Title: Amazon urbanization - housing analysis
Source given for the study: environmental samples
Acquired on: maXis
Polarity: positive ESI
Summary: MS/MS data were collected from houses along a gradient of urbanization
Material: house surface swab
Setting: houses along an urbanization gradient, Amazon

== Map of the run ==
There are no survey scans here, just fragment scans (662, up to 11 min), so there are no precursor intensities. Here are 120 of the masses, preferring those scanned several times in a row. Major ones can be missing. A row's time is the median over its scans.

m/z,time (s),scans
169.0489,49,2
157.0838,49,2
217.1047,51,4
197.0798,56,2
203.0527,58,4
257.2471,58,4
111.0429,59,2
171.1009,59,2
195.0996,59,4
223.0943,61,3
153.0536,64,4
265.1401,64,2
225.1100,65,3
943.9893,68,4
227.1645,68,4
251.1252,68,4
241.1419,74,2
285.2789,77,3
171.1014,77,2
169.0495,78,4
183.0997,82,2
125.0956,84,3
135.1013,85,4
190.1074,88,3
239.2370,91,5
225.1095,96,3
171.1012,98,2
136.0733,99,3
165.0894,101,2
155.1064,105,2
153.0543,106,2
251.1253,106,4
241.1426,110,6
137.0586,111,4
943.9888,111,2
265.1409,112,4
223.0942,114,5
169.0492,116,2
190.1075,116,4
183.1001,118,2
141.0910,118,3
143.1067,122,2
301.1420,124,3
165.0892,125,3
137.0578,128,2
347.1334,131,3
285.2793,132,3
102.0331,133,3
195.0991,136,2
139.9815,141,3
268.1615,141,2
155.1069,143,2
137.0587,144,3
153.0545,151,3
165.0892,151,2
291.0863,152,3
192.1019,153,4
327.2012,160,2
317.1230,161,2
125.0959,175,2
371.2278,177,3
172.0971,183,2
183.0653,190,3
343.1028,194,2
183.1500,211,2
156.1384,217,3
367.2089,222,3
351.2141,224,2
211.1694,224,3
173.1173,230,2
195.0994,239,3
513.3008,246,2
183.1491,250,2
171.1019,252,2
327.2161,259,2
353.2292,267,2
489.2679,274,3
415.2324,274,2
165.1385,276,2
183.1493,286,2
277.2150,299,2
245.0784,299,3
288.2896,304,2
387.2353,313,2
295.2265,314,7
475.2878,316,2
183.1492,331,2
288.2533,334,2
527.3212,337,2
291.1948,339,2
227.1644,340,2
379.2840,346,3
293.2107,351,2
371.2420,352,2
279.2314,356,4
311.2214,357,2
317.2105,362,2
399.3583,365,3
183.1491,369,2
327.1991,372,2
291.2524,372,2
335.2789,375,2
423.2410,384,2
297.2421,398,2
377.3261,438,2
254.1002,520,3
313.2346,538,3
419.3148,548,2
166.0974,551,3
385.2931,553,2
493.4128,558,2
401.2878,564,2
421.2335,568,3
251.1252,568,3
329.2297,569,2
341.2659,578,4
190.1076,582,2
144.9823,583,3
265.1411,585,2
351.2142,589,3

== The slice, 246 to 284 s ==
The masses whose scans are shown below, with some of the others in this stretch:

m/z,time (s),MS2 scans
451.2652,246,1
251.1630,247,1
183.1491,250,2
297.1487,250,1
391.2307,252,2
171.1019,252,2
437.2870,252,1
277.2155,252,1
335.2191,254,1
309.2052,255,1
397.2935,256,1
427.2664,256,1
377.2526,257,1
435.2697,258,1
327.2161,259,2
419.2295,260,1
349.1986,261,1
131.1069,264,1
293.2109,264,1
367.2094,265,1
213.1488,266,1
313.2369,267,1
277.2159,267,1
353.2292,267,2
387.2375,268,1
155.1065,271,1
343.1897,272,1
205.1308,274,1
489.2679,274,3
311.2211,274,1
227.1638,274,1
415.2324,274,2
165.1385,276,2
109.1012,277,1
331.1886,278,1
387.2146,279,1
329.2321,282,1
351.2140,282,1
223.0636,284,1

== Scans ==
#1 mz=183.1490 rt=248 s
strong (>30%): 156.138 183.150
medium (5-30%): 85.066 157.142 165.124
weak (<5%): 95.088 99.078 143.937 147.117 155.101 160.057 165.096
Best ion formula, uncertain: C10H19N2O+. This scan alone may not settle the call.
Peak assignments:
183.150 precursor
156.138 C9H18NO+ (HCN lost)
85.066 C5H9O+ (C5H10N2 lost)

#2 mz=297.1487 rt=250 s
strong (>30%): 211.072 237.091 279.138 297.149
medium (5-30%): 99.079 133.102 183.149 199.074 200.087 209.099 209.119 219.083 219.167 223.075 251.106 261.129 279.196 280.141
Best ion formula, uncertain: C19H21O3+.

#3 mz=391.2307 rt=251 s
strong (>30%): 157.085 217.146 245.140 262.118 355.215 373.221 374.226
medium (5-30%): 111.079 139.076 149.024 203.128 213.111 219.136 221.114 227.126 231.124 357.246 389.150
Best ion formula, uncertain: C19H35O8+. This scan alone may not settle the call.

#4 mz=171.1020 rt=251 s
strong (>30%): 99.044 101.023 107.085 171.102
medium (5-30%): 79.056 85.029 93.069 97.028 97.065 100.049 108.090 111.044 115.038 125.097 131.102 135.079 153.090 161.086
Ion C9H15O3+, likely [M+H]+ of C9H14O3; structure open.
Peak assignments:
171.102 precursor
153.090 C9H13O2+ (H2O lost)
135.079 C9H11O+ (2 H2O lost)
125.097 C8H13O+ (CH2O2 lost)
115.038 C5H7O3+ (C4H8 lost)
111.044 C6H7O2+ (C3H8O lost)
107.085 C8H11+ (CH2O2 + H2O lost)
101.023 C4H5O3+ (C5H10 lost)
99.044 C5H7O2+ (C4H8O lost)
97.065 C6H9O+ (C3H6O2 lost)
97.028 C5H5O2+ (C4H10O lost)
93.069 C7H9+ (C2H6O3 lost)
85.029 C4H5O2+ (C5H10O lost)

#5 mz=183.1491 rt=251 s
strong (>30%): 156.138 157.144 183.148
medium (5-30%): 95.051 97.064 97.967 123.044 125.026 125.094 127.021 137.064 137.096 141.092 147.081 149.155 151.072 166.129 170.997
Best ion formula, uncertain: C10H19N2O+. This scan alone may not settle the call.
Peak assignments:
183.148 precursor
156.138 C9H18NO+ (HCN lost)
137.096 C9H13O+ (CH6N2 lost)
97.064 C6H9O+ (C4H10N2 lost)

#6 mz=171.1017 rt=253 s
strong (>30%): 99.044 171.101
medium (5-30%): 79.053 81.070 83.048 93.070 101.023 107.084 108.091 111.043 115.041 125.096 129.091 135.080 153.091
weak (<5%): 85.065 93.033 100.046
Ion C9H15O3+, likely [M+H]+ of C9H14O3; structure open.
Peak assignments:
171.101 precursor
153.091 C9H13O2+ (H2O lost)
135.080 C9H11O+ (2 H2O lost)
129.091 C7H13O2+ (C2H2O lost)
125.096 C8H13O+ (CH2O2 lost)
111.043 C6H7O2+ (C3H8O lost)
101.023 C4H5O3+ (C5H10 lost)
99.044 C5H7O2+ (C4H8O lost)
93.070 C7H9+ (C2H6O3 lost)
93.033 C6H5O+
85.065 C5H9O+ (C4H6O2 lost)
83.048 C5H7O+ (C4H8O2 lost)
81.070 C6H9+ (C3H6O3 lost)
79.053 C6H7+ (C3H8O3 lost)

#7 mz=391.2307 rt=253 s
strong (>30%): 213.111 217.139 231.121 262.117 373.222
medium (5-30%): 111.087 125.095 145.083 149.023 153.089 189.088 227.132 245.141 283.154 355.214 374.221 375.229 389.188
Best ion formula, uncertain: C19H35O8+. This scan alone may not settle the call.

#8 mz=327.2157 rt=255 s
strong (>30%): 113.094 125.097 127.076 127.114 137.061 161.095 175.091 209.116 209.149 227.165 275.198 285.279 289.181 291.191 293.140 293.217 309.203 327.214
Best ion formula, uncertain: C18H31O5+. This scan alone may not settle the call. Some main peaks are unassigned, so the spectrum may be mixed.

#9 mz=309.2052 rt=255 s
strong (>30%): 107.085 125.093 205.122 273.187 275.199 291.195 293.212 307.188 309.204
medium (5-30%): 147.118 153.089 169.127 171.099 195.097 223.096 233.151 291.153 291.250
Best ion formula, uncertain: C18H29O4+.

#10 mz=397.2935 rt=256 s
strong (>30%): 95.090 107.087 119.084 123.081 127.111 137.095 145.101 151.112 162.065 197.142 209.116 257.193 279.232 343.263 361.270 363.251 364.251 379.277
Best ion formula, uncertain: C23H41O5+.

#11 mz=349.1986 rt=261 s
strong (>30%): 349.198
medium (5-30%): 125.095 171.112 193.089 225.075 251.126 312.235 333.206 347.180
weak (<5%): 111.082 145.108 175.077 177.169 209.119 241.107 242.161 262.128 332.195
Best ion formula, uncertain: C18H30NaO5+. Another ion of the same compound would help confirm this.

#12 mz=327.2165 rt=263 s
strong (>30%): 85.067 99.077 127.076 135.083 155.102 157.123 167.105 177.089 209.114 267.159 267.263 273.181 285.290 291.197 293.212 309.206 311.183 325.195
Best ion formula, uncertain: C18H31O5+. Some main peaks are unassigned, so the spectrum may be mixed.

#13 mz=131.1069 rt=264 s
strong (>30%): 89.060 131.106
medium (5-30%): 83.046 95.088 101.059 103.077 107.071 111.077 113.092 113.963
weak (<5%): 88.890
Ion C7H15O2+, likely [M+H]+ of C7H14O2; structure open.

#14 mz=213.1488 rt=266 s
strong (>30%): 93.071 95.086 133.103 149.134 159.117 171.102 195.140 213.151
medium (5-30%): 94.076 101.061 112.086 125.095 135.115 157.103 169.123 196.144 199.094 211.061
Ion formula C12H21O3+; adduct and structure open.

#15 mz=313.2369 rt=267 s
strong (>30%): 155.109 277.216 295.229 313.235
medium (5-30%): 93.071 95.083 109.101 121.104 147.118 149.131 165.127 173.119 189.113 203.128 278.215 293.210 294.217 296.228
Best ion formula, uncertain: C18H33O4+.

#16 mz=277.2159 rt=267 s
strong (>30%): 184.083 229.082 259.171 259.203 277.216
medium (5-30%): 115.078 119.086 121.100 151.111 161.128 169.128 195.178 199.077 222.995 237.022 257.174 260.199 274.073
Best ion formula, uncertain: C18H29O2+. Some main peaks are unassigned, so the spectrum may be mixed.

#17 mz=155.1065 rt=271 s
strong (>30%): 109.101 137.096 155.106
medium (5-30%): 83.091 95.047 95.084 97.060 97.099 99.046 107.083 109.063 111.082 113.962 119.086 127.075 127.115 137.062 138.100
Best ion formula, uncertain: C7H16NaO2+.

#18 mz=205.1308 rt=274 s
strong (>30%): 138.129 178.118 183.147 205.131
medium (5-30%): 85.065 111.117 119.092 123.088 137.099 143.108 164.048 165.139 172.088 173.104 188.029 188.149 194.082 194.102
Best ion formula, uncertain: C10H18N2NaO+. Another ion of the same compound would help confirm this.

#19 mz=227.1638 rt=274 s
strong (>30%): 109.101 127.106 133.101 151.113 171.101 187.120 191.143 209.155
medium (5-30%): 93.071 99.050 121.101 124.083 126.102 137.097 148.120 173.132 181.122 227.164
Ion formula C13H23O3+; adduct and structure open.

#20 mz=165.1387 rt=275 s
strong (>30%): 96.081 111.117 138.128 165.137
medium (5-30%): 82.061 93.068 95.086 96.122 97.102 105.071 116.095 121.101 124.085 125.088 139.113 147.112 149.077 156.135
Best ion formula, uncertain: C10H17N2+.
Candidates for C10H16N2 [M+H]+, with the chance of each:
1-isocyano-4-(isocyanomethyl)heptane, [C-]#[N+]CCCC(CCC)C[N+]#[C-]: 0.08
decanedinitrile, N#CCCCCCCCCC#N: 0.04
2,5-diisocyano-2,4-dimethylhexane, [C-]#[N+]C(C)C(C)CC(C)(C)[N+]#[C-]: 0.03
not listed: 0.85
Peak assignments:
165.137 precursor
138.128 C9H16N+ (HCN lost)
121.101 C9H13+ (CH4N2 lost)
111.117 C8H15+ (C2H2N2 lost)
97.102 C7H13+ (C3H4N2 lost)
96.081 C6H10N+ (C4H7N lost)
95.086 C7H11+ (C3H6N2 lost)

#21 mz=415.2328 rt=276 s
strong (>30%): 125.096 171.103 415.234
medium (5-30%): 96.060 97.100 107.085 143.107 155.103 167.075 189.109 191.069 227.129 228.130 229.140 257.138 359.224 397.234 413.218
Best ion formula, uncertain: C21H35O8+. Possibly formed in the source.

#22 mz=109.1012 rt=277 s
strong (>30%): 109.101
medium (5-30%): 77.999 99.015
Best ion formula, uncertain: C8H13+. Possibly formed in the source.

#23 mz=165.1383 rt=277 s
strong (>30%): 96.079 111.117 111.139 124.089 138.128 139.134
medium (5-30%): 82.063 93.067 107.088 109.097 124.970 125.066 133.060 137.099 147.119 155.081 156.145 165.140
Best ion formula, uncertain: C10H17N2+. This scan alone may not settle the call. Some main peaks are unassigned, so the spectrum may be mixed.

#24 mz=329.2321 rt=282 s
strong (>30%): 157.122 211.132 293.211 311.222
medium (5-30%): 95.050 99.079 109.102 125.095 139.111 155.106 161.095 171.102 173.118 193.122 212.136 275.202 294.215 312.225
Ion C18H33O5+, likely [M+H]+ of C18H32O5; structure open.
Peak assignments:
311.222 C18H31O4+ (H2O lost)
293.211 C18H29O3+ (2 H2O lost)
275.202 C18H27O2+ (3 H2O lost)
211.132 C12H19O3+
173.118 C9H17O3+
171.102 C9H15O3+
161.095 C11H13O+
157.122 C9H17O2+
155.106 C9H15O2+
139.111 C9H15O+
109.102 C8H13+
95.050 C6H7O+

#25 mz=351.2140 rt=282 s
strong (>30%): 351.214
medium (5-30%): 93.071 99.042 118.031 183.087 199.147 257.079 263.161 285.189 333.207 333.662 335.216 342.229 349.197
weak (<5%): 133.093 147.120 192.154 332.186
Comes out with scan 24, and together they fit one molecule, C18H32O5, as [M+H]+ there and [M+Na]+ here. The ion is then C18H32NaO5+.

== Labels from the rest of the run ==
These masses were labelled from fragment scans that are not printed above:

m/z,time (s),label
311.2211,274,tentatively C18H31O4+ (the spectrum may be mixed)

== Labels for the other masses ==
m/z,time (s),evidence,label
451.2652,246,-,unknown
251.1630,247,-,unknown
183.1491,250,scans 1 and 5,tentatively C10H19N2O+
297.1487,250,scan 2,tentatively C19H21O3+
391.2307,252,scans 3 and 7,tentatively C19H35O8+
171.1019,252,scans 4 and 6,probably C9H14O3 [M+H]+
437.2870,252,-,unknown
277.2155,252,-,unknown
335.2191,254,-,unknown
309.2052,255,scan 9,tentatively C18H29O4+
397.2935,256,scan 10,tentatively C23H41O5+
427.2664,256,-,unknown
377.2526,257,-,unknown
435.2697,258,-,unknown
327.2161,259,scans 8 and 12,tentatively C18H31O5+ (the spectrum may be mixed)
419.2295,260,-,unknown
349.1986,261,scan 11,tentatively C18H30NaO5+
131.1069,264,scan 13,probably C7H14O2 [M+H]+
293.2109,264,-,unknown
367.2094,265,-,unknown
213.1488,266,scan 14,probably C12H21O3+
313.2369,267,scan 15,tentatively C18H33O4+
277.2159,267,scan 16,tentatively C18H29O2+ (the spectrum may be mixed)
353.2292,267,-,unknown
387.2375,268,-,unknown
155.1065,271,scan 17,tentatively C7H16NaO2+
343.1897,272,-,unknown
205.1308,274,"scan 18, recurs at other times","tentatively C10H18N2NaO+ (perhaps background, or a peak's tail)"
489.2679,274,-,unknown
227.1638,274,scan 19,probably C13H23O3+
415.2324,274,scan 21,tentatively C21H35O8+
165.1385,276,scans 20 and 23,tentatively C10H17N2+
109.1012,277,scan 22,tentatively C8H13+
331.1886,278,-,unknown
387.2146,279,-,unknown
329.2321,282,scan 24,probably C18H32O5 [M+H]+
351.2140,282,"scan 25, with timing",probably [M+Na]+ of the molecule that gives 329.2321 (C18H32O5)
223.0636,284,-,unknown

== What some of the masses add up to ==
- At 282 s, 2 masses probably come from one molecule, C18H32O5: 329.2321 [M+H]+ and 351.2140 [M+Na]+.